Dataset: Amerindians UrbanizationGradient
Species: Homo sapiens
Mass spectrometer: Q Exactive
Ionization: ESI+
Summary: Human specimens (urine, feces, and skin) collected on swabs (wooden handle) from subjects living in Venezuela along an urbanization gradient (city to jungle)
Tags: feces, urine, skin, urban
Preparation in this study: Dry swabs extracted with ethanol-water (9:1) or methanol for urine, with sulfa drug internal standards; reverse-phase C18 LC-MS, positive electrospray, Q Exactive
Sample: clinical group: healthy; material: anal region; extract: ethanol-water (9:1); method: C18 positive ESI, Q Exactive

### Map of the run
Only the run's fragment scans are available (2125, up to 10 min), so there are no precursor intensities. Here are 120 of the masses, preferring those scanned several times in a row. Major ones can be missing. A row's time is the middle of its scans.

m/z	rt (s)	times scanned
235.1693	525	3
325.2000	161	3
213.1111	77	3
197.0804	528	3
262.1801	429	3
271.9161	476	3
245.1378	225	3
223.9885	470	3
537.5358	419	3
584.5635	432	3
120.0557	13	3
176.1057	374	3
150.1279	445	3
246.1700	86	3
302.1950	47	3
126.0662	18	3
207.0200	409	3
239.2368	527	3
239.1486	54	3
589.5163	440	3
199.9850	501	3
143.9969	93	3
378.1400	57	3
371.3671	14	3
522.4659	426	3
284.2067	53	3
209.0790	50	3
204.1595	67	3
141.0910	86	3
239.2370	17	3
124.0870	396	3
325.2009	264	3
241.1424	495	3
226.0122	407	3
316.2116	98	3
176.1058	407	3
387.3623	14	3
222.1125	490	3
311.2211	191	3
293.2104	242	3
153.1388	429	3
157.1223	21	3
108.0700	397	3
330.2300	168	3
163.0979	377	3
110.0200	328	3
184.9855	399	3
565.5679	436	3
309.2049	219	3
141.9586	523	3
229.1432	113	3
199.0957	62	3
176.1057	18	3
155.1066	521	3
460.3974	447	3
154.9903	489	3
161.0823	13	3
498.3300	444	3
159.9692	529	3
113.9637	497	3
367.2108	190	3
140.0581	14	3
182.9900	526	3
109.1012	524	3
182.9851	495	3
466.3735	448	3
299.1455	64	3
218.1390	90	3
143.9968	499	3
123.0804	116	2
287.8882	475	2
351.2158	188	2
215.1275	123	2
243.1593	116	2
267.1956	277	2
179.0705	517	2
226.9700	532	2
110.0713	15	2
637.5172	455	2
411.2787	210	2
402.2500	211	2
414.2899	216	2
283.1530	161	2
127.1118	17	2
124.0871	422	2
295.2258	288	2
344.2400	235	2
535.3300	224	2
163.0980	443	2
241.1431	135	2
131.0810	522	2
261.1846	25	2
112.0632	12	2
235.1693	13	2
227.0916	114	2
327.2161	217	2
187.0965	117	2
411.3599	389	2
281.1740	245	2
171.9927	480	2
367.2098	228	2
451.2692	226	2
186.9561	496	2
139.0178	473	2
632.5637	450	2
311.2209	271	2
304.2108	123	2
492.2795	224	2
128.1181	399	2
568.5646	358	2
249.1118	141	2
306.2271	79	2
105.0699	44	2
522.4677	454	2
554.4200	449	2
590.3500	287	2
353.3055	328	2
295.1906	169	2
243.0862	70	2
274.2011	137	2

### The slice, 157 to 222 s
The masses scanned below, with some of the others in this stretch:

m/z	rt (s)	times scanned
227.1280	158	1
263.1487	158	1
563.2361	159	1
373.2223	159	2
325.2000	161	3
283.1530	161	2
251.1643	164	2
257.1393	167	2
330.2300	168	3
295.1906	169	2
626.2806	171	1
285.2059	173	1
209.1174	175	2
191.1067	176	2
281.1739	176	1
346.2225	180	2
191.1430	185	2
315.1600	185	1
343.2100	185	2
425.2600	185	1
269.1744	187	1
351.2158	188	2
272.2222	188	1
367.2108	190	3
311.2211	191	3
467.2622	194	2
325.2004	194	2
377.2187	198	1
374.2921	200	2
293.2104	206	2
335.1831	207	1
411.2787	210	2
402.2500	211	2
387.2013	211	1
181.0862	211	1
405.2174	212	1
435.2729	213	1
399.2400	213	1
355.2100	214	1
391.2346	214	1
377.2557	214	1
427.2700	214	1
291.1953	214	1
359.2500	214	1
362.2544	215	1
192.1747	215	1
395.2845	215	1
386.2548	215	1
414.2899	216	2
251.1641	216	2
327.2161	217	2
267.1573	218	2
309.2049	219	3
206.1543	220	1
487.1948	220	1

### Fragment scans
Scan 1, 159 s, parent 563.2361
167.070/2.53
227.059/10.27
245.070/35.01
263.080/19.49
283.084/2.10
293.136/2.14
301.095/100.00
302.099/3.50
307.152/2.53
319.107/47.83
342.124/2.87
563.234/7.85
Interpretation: Formula only (level 4): C32H32F2N2O5, [M+H]+.
Peak formulas, by exact mass: 563.234 C32H33F2N2O5+ precursor | 319.107 C19H15N2O3+ | 301.095 C16H15NO5+• | 263.080 C16H11N2O2+

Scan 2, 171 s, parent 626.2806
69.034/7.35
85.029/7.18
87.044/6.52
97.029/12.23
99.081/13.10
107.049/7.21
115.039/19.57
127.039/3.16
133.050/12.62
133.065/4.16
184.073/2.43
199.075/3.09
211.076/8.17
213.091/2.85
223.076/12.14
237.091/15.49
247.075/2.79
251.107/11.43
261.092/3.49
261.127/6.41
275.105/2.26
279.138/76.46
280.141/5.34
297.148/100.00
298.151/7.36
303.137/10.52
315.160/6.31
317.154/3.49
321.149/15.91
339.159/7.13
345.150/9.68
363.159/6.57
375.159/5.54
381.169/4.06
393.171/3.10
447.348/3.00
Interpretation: C30H44NO13+; most likely C30H40O13 as [M+NH4]+. No structure assigned. Likely class: Lignan glycosides.
Peak formulas, by exact mass: 339.159 C21H23O4+ | 321.149 C21H21O3+ | 315.160 C19H23O4+ | 303.137 C21H19O2+ | 297.148 C19H21O3+ | 279.138 C19H19O2+ | 261.127 C19H17O+ | 251.107 C17H15O2+ | 237.091 C16H13O2+ | 223.076 C15H11O2+ | 211.076 C14H11O2+ | 133.065 C9H9O+ | 133.050 C5H9O4+ | 115.039 C5H7O3+ | 107.049 C7H7O+ | 99.081 C6H11O+ | 97.029 C5H5O2+ | 87.044 C4H7O2+ | 85.029 C4H5O2+ | 69.034 C4H5O+

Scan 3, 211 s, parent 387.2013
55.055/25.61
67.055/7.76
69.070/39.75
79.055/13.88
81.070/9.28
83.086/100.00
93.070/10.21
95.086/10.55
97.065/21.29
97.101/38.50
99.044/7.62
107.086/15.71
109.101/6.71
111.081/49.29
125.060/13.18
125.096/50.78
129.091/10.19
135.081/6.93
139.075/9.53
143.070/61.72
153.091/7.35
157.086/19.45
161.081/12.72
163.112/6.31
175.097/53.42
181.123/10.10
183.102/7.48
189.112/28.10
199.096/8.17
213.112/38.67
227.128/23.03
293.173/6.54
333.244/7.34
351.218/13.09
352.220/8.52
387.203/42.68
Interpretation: C19H31O8+; most likely C19H30O8 as [M+H]+. No structure assigned.
Peak formulas, by exact mass: 387.203 C19H31O8+ precursor | 227.128 C12H19O4+ | 213.112 C11H17O4+ | 199.096 C10H15O4+ | 189.112 C9H17O4+ | 183.102 C10H15O3+ | 181.123 C11H17O2+ | 175.097 C8H15O4+ | 163.112 C11H15O+ | 161.081 C7H13O4+ | 157.086 C8H13O3+ | 153.091 C9H13O2+ | 143.070 C7H11O3+ | 139.075 C8H11O2+ | 129.091 C7H13O2+ | 125.060 C7H9O2+ | 111.081 C7H11O+ | 109.101 C8H13+ | 107.086 C8H11+ | 99.044 C5H7O2+ | 97.101 C7H13+ | 97.065 C6H9O+ | 95.086 C7H11+ | 93.070 C7H9+ | 83.086 C6H11+ | 81.070 C6H9+ | 79.055 C6H7+ | 69.070 C5H9+ | 67.055 C5H7+ | 55.055 C4H7+

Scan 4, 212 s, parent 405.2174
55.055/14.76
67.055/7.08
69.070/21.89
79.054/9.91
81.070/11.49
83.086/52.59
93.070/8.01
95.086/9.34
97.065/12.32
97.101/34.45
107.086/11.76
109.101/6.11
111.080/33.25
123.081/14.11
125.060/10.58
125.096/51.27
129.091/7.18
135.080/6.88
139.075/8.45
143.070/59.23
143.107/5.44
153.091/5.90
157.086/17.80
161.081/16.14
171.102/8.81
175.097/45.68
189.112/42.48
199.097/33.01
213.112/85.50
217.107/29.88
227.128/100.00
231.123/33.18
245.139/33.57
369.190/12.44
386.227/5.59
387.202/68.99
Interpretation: Low-mass fragments fit 171.102 C9H15O3+, 157.086 C8H13O3+, 129.091 C7H13O2+, 125.060 C7H9O2+, 109.101 C8H13+, 107.086 C8H11+, 97.101 C7H13+, 97.065 C6H9O+, 95.086 C7H11+, 93.070 C7H9+, 83.086 C6H11+, 81.070 C6H9+, 79.054 C6H7+, 69.070 C5H9+, 67.055 C5H7+, 55.055 C4H7+.

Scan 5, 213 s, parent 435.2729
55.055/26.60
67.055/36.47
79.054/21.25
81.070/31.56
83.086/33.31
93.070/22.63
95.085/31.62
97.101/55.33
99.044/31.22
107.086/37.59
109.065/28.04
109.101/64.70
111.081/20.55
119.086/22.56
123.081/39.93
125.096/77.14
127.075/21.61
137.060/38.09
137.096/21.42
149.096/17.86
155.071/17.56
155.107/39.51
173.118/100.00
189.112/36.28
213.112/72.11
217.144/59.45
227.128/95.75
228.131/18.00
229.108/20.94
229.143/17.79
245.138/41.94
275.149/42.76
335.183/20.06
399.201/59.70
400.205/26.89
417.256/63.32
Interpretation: Low-mass fragments fit 173.118 C9H17O3+, 155.107 C9H15O2+, 155.071 C8H11O3+, 119.086 C9H11+, 111.081 C7H11O+, 109.101 C8H13+, 109.065 C7H9O+, 107.086 C8H11+, 99.044 C5H7O2+, 97.101 C7H13+, 95.085 C7H11+, 93.070 C7H9+, 83.086 C6H11+, 81.070 C6H9+, 79.054 C6H7+, 67.055 C5H7+, 55.055 C4H7+.

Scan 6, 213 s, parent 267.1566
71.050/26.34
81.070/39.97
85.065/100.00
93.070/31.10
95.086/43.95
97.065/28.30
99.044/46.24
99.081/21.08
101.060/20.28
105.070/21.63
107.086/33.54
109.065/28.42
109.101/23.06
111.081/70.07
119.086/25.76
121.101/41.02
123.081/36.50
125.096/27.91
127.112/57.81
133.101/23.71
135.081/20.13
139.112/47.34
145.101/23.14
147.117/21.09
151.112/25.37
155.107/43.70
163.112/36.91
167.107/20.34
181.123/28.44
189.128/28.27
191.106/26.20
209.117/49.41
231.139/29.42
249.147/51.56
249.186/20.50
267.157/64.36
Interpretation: Ion formula probably C13H24NaO4+. The call may need more than this one scan.
Peak formulas, by exact mass: 267.157 C13H24NaO4+ precursor | 249.147 C13H22NaO3+ | 189.128 C13H17O+ | 181.123 C11H17O2+ | 167.107 C10H15O2+ | 163.112 C11H15O+ | 155.107 C9H15O2+ | 151.112 C10H15O+ | 147.117 C11H15+ | 145.101 C11H13+ | 139.112 C9H15O+ | 127.112 C8H15O+ | 119.086 C9H11+ | 111.081 C7H11O+ | 109.101 C8H13+ | 109.065 C7H9O+ | 107.086 C8H11+ | 105.070 C8H9+ | 101.060 C5H9O2+ | 99.081 C6H11O+ | 99.044 C5H7O2+ | 97.065 C6H9O+ | 95.086 C7H11+ | 93.070 C7H9+ | 85.065 C5H9O+ | 81.070 C6H9+ | 71.050 C4H7O+
Ranked candidates for C13H24O4 [M+Na]+: Brassylic acid, O=C(O)CCCCCCCCCCCC(=O)O: 0.26 | CC(C)C(O)C1(C)CCC(C(=O)O)C(C)(C)O1: 0.04 | something else: 0.70

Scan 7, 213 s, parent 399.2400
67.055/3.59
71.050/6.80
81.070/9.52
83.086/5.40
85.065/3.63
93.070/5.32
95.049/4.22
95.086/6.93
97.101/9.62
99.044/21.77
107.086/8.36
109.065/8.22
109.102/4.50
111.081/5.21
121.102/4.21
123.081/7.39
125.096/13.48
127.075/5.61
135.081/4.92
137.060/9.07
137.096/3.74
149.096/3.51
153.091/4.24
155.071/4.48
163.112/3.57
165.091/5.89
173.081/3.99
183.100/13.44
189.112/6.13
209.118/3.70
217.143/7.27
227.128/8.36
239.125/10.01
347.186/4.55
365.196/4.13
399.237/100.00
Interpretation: C21H35O7+; most likely C21H34O7 as [M+H]+. No structure assigned.
Peak formulas, by exact mass: 399.237 C21H35O7+ precursor | 365.196 C20H29O6+ | 347.186 C20H27O5+ | 227.128 C12H19O4+ | 217.143 C11H21O4+ | 209.118 C12H17O3+ | 189.112 C9H17O4+ | 173.081 C8H13O4+ | 165.091 C10H13O2+ | 163.112 C11H15O+ | 155.071 C8H11O3+ | 153.091 C9H13O2+ | 149.096 C10H13O+ | 137.096 C9H13O+ | 137.060 C8H9O2+ | 127.075 C7H11O2+ | 111.081 C7H11O+ | 109.102 C8H13+ | 109.065 C7H9O+ | 107.086 C8H11+ | 99.044 C5H7O2+ | 97.101 C7H13+ | 95.086 C7H11+ | 95.049 C6H7O+ | 93.070 C7H9+ | 85.065 C5H9O+ | 83.086 C6H11+ | 81.070 C6H9+ | 71.050 C4H7O+ | 67.055 C5H7+

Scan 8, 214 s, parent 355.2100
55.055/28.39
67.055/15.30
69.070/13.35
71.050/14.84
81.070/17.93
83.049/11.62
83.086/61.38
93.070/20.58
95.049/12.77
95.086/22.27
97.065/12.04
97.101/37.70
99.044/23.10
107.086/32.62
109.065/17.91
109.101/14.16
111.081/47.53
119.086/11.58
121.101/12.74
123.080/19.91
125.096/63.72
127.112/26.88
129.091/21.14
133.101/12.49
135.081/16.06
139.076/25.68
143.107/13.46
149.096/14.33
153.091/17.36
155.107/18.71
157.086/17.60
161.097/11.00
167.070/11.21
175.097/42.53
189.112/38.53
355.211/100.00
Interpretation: Ion formula probably C19H31O6+.
Peak formulas, by exact mass: 355.211 C19H31O6+ precursor | 189.112 C9H17O4+ | 175.097 C8H15O4+ | 167.070 C9H11O3+ | 161.097 C11H13O+ | 157.086 C8H13O3+ | 155.107 C9H15O2+ | 153.091 C9H13O2+ | 149.096 C10H13O+ | 143.107 C8H15O2+ | 139.076 C8H11O2+ | 129.091 C7H13O2+ | 127.112 C8H15O+ | 119.086 C9H11+ | 111.081 C7H11O+ | 109.101 C8H13+ | 109.065 C7H9O+ | 107.086 C8H11+ | 99.044 C5H7O2+ | 97.101 C7H13+ | 97.065 C6H9O+ | 95.086 C7H11+ | 95.049 C6H7O+ | 93.070 C7H9+ | 83.086 C6H11+ | 83.049 C5H7O+ | 81.070 C6H9+ | 71.050 C4H7O+ | 69.070 C5H9+ | 67.055 C5H7+ | 55.055 C4H7+

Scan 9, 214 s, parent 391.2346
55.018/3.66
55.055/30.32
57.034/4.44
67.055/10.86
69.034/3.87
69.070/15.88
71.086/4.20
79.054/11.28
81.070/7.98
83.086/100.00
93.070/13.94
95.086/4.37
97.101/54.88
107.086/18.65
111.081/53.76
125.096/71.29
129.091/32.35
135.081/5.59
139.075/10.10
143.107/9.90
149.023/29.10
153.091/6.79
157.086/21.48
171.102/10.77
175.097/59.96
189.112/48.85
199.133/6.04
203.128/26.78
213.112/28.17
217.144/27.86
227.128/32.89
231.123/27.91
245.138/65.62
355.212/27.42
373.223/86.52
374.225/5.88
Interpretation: Ion formula probably C19H35O8+.
Peak formulas, by exact mass: 373.223 C19H33O7+ | 355.212 C19H31O6+ | 245.138 C12H21O5+ | 231.123 C11H19O5+ | 227.128 C12H19O4+ | 217.144 C11H21O4+ | 213.112 C11H17O4+ | 203.128 C10H19O4+ | 199.133 C11H19O3+ | 189.112 C9H17O4+ | 175.097 C8H15O4+ | 171.102 C9H15O3+ | 157.086 C8H13O3+ | 153.091 C9H13O2+ | 149.023 C8H5O3+ | 143.107 C8H15O2+ | 139.075 C8H11O2+ | 129.091 C7H13O2+ | 111.081 C7H11O+ | 107.086 C8H11+ | 97.101 C7H13+ | 95.086 C7H11+ | 93.070 C7H9+ | 83.086 C6H11+ | 81.070 C6H9+ | 79.054 C6H7+ | 71.086 C5H11+ | 69.070 C5H9+ | 67.055 C5H7+ | 57.034 C3H5O+ | 55.055 C4H7+

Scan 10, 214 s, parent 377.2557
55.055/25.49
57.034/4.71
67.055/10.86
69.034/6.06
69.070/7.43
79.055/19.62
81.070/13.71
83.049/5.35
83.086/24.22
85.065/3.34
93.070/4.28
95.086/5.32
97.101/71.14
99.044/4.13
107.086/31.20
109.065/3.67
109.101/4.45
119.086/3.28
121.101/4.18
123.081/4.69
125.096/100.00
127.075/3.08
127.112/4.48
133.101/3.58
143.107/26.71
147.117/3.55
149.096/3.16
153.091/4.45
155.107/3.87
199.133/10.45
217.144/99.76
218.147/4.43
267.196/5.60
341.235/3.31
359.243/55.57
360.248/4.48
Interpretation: Ion formula probably C19H37O7+.
Peak formulas, by exact mass: 359.243 C19H35O6+ | 267.196 C16H27O3+ | 217.144 C11H21O4+ | 199.133 C11H19O3+ | 153.091 C9H13O2+ | 143.107 C8H15O2+ | 127.112 C8H15O+ | 109.101 C8H13+ | 107.086 C8H11+ | 99.044 C5H7O2+ | 97.101 C7H13+ | 95.086 C7H11+ | 93.070 C7H9+ | 83.086 C6H11+ | 83.049 C5H7O+ | 81.070 C6H9+ | 79.055 C6H7+ | 69.070 C5H9+ | 69.034 C4H5O+ | 67.055 C5H7+ | 57.034 C3H5O+ | 55.055 C4H7+

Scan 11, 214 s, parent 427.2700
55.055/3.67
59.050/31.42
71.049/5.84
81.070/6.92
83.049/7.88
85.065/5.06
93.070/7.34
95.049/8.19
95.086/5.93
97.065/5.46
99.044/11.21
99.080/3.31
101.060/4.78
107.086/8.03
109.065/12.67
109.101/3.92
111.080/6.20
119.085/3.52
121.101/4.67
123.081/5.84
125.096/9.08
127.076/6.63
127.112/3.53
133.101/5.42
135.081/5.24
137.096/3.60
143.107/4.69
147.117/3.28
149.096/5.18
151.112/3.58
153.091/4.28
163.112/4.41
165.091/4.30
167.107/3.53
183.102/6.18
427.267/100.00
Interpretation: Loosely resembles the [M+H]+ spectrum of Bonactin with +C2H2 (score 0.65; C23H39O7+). Ranked ion formulas (unconfirmed): C23H39O7+ 0.62; C24H35N4O3+ 0.15. If C23H39O7+: peaks explained: 183.102 C10H15O3+, 167.107 C10H15O2+, 165.091 C10H13O2+, 163.112 C11H15O+, 153.091 C9H13O2+, 151.112 C10H15O+, 149.096 C10H13O+, 147.117 C11H15+, 143.107 C8H15O2+, 137.096 C9H13O+, 127.112 C8H15O+, 127.076 C7H11O2+, 119.085 C9H11+, 111.080 C7H11O+, 109.101 C8H13+, 109.065 C7H9O+, 107.086 C8H11+, 101.060 C5H9O2+, 99.080 C6H11O+, 99.044 C5H7O2+, 97.065 C6H9O+, 95.086 C7H11+, 95.049 C6H7O+, 93.070 C7H9+, 85.065 C5H9O+, 83.049 C5H7O+, 81.070 C6H9+, 71.049 C4H7O+, 59.050 C3H7O+, 55.055 C4H7+.

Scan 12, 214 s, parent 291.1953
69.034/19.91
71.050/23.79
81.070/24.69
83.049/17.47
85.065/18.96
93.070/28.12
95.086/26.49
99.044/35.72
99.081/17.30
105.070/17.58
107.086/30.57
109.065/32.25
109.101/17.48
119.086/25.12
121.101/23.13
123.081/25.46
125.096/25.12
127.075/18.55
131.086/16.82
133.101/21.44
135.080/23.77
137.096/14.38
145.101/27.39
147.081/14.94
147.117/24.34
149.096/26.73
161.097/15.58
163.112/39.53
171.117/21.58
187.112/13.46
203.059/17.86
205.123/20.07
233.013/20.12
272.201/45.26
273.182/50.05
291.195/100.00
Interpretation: Ion formula C18H27O3+; adduct and structure open.
Peak formulas, by exact mass: 291.195 C18H27O3+ precursor | 205.123 C13H17O2+ | 187.112 C13H15O+ | 171.117 C13H15+ | 163.112 C11H15O+ | 161.097 C11H13O+ | 149.096 C10H13O+ | 147.117 C11H15+ | 147.081 C10H11O+ | 145.101 C11H13+ | 137.096 C9H13O+ | 131.086 C10H11+ | 127.075 C7H11O2+ | 119.086 C9H11+ | 109.101 C8H13+ | 109.065 C7H9O+ | 107.086 C8H11+ | 105.070 C8H9+ | 99.081 C6H11O+ | 99.044 C5H7O2+ | 95.086 C7H11+ | 93.070 C7H9+ | 85.065 C5H9O+ | 83.049 C5H7O+ | 81.070 C6H9+ | 71.050 C4H7O+ | 69.034 C4H5O+

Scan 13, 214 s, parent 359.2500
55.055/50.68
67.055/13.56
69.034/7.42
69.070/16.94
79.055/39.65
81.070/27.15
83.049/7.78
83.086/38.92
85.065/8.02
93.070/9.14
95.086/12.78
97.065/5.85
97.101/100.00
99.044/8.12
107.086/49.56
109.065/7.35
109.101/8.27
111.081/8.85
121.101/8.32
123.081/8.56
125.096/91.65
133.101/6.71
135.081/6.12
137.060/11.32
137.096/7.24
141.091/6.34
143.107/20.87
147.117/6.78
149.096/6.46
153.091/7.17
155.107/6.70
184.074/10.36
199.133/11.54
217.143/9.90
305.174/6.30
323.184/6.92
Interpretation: Low-mass fragments fit 149.096 C10H13O+, 147.117 C11H15+, 143.107 C8H15O2+, 141.091 C8H13O2+, 109.101 C8H13+, 107.086 C8H11+, 97.101 C7H13+, 95.086 C7H11+, 93.070 C7H9+, 85.065 C5H9O+, 83.086 C6H11+, 83.049 C5H7O+, 81.070 C6H9+, 79.055 C6H7+, 69.070 C5H9+, 69.034 C4H5O+, 67.055 C5H7+, 55.055 C4H7+.

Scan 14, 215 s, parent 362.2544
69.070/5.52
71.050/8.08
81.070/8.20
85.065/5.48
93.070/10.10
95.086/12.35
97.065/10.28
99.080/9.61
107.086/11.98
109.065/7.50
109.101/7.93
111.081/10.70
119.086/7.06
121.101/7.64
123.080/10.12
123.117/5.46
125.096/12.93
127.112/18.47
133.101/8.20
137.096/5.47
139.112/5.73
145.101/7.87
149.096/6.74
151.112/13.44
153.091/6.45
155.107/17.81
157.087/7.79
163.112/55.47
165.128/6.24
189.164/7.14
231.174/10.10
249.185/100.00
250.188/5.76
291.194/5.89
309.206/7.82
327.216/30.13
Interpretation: C18H36NO6+; most likely C18H32O6 as [M+NH4]+. No structure assigned.
Peak formulas, by exact mass: 327.216 C18H31O5+ | 309.206 C18H29O4+ | 249.185 C16H25O2+ | 231.174 C16H23O+ | 189.164 C14H21+ | 165.128 C11H17O+ | 163.112 C11H15O+ | 157.087 C8H13O3+ | 155.107 C9H15O2+ | 153.091 C9H13O2+ | 151.112 C10H15O+ | 149.096 C10H13O+ | 145.101 C11H13+ | 139.112 C9H15O+ | 137.096 C9H13O+ | 127.112 C8H15O+ | 123.117 C9H15+ | 119.086 C9H11+ | 111.081 C7H11O+ | 109.101 C8H13+ | 109.065 C7H9O+ | 107.086 C8H11+ | 99.080 C6H11O+ | 97.065 C6H9O+ | 95.086 C7H11+ | 93.070 C7H9+ | 85.065 C5H9O+ | 81.070 C6H9+ | 71.050 C4H7O+ | 69.070 C5H9+

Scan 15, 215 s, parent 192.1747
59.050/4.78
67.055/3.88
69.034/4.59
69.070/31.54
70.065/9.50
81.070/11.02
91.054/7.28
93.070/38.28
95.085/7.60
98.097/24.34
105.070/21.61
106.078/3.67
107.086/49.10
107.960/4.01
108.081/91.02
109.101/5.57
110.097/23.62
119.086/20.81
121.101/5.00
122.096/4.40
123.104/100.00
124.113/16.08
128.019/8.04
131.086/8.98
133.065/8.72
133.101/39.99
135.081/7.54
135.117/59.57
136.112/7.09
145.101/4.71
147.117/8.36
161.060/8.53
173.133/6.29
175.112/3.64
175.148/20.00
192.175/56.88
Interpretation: Ion formula C13H22N+; adduct and structure open.
Peak formulas, by exact mass: 192.175 C13H22N+ precursor | 175.148 C13H19+ | 147.117 C11H15+ | 136.112 C9H14N+ | 135.117 C10H15+ | 124.113 C8H14N+ | 122.096 C8H12N+ | 119.086 C9H11+ | 110.097 C7H12N+ | 109.101 C8H13+ | 108.081 C7H10N+ | 107.086 C8H11+ | 105.070 C8H9+ | 98.097 C6H12N+ | 95.085 C7H11+ | 93.070 C7H9+ | 91.054 C7H7+ | 81.070 C6H9+ | 70.065 C4H8N+ | 69.070 C5H9+

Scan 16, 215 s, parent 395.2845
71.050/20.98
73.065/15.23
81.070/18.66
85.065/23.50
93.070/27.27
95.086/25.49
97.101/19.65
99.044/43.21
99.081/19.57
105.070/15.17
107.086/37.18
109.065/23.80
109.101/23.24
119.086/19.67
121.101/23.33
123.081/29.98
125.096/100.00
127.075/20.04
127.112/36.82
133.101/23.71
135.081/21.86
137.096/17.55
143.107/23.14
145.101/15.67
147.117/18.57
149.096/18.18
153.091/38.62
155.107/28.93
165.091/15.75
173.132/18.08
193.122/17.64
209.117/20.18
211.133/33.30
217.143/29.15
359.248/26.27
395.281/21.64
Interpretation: Low-mass fragments fit 173.132 C13H17+, 149.096 C10H13O+, 147.117 C11H15+, 145.101 C11H13+, 137.096 C9H13O+, 127.112 C8H15O+, 119.086 C9H11+, 109.101 C8H13+, 109.065 C7H9O+, 107.086 C8H11+, 105.070 C8H9+, 99.081 C6H11O+, 99.044 C5H7O2+, 97.101 C7H13+, 95.086 C7H11+, 93.070 C7H9+, 85.065 C5H9O+, 81.070 C6H9+, 73.065 C4H9O+, 71.050 C4H7O+.

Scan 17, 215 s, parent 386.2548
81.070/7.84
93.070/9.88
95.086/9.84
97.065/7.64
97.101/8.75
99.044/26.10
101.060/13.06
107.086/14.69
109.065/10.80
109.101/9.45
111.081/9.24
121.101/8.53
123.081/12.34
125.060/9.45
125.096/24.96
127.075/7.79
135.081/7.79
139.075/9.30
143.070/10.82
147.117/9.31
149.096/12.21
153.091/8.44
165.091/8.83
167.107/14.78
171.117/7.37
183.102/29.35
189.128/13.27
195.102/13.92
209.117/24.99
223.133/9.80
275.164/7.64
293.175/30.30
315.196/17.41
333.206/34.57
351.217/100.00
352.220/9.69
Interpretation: Ion formula probably C20H36NO6+.
Peak formulas, by exact mass: 351.217 C20H31O5+ | 333.206 C20H29O4+ | 315.196 C20H27O3+ | 293.175 C17H25O4+ | 275.164 C17H23O3+ | 223.133 C13H19O3+ | 209.117 C12H17O3+ | 195.102 C11H15O3+ | 189.128 C13H17O+ | 183.102 C10H15O3+ | 171.117 C13H15+ | 167.107 C10H15O2+ | 165.091 C10H13O2+ | 153.091 C9H13O2+ | 149.096 C10H13O+ | 147.117 C11H15+ | 143.070 C7H11O3+ | 139.075 C8H11O2+ | 127.075 C7H11O2+ | 125.060 C7H9O2+ | 111.081 C7H11O+ | 109.101 C8H13+ | 109.065 C7H9O+ | 107.086 C8H11+ | 101.060 C5H9O2+ | 99.044 C5H7O2+ | 97.101 C7H13+ | 97.065 C6H9O+ | 95.086 C7H11+ | 93.070 C7H9+ | 81.070 C6H9+

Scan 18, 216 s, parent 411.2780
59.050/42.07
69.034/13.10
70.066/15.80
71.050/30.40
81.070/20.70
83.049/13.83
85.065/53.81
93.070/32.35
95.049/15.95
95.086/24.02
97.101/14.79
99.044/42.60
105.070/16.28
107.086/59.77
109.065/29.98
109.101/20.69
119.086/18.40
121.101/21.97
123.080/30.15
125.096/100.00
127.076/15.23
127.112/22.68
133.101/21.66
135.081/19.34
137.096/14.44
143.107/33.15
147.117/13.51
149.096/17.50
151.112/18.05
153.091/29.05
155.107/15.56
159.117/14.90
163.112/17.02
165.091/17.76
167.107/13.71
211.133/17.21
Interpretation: Low-mass fragments fit 163.112 C11H15O+, 159.117 C12H15+, 155.107 C9H15O2+, 151.112 C10H15O+, 149.096 C10H13O+, 147.117 C11H15+, 127.076 C7H11O2+, 119.086 C9H11+, 109.101 C8H13+, 109.065 C7H9O+, 107.086 C8H11+, 105.070 C8H9+, 99.044 C5H7O2+, 97.101 C7H13+, 95.086 C7H11+, 95.049 C6H7O+, 93.070 C7H9+, 85.065 C5H9O+, 83.049 C5H7O+, 81.070 C6H9+, 71.050 C4H7O+, 70.066 C4H8N+, 69.034 C4H5O+, 59.050 C3H7O+.

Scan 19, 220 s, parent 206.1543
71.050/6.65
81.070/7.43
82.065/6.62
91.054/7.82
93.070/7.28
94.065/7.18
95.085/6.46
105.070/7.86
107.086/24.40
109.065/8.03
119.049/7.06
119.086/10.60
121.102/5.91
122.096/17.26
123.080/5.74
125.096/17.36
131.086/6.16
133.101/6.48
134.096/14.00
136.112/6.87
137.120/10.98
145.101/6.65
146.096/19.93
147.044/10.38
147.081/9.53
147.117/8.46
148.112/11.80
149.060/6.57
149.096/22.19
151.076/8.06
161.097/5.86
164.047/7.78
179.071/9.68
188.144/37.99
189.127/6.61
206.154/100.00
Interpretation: Ion formula C13H20NO+; adduct and structure open.
Peak formulas, by exact mass: 206.154 C13H20NO+ precursor | 189.127 C13H17O+ | 188.144 C13H18N+ | 161.097 C11H13O+ | 149.096 C10H13O+ | 148.112 C10H14N+ | 147.117 C11H15+ | 147.081 C10H11O+ | 146.096 C10H12N+ | 145.101 C11H13+ | 136.112 C9H14N+ | 134.096 C9H12N+ | 131.086 C10H11+ | 122.096 C8H12N+ | 119.086 C9H11+ | 119.049 C8H7O+ | 109.065 C7H9O+ | 107.086 C8H11+ | 105.070 C8H9+ | 95.085 C7H11+ | 94.065 C6H8N+ | 93.070 C7H9+ | 91.054 C7H7+ | 82.065 C5H8N+ | 81.070 C6H9+ | 71.050 C4H7O+

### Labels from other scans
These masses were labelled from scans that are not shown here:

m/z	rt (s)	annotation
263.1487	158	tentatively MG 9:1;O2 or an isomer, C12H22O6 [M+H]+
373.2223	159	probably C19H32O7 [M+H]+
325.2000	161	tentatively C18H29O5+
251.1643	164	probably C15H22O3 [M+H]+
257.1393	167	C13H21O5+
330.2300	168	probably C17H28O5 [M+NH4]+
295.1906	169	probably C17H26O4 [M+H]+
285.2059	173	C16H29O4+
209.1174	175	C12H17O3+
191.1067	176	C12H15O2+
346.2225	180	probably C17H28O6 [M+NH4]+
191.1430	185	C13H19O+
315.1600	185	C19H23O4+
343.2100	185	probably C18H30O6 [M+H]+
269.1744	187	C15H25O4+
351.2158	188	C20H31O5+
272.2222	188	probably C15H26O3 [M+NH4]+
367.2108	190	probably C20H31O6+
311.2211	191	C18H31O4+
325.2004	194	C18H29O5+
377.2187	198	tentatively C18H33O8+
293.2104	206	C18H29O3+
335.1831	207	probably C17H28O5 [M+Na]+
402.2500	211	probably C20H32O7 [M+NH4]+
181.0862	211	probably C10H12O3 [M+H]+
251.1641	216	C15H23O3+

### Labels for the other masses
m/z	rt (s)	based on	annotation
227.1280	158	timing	probably [M+H-2H2O]+ of the molecule that gives 263.1487 (tentatively MG 9:1;O2 or an isomer)
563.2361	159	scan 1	probably C32H32F2N2O5 [M+H]+
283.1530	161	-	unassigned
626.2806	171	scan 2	probably C30H40O13 [M+NH4]+
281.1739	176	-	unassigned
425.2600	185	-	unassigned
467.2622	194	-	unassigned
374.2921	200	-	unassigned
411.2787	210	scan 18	unassigned
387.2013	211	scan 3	probably C19H30O8 [M+H]+
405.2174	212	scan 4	unassigned
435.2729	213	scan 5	unassigned
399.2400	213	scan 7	probably C21H34O7 [M+H]+
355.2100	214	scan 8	tentatively C19H31O6+
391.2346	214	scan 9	tentatively C19H35O8+
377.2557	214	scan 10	tentatively C19H37O7+
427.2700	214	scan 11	unassigned
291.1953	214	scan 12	C18H27O3+
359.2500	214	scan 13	unassigned
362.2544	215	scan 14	probably C18H32O6 [M+NH4]+
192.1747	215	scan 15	C13H22N+
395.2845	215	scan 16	unassigned
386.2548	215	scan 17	tentatively C20H36NO6+
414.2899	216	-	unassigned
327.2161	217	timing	probably [M+H-H2O]+ of the molecule that gives 362.2544 (C18H32O6)
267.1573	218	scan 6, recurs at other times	tentatively C13H24NaO4+ (perhaps background, or a peak's tail)
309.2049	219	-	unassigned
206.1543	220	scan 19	C13H20NO+
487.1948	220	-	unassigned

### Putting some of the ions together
- At 158 s, 2 masses probably come from one molecule, tentatively MG 9:1;O2 or an isomer (C12H22O6): 263.1487 [M+H]+ and 227.1280 [M+H-2H2O]+.
- At 215 s, 2 masses probably come from one molecule, C18H32O6: 362.2544 [M+NH4]+ and 327.2161 [M+H-H2O]+.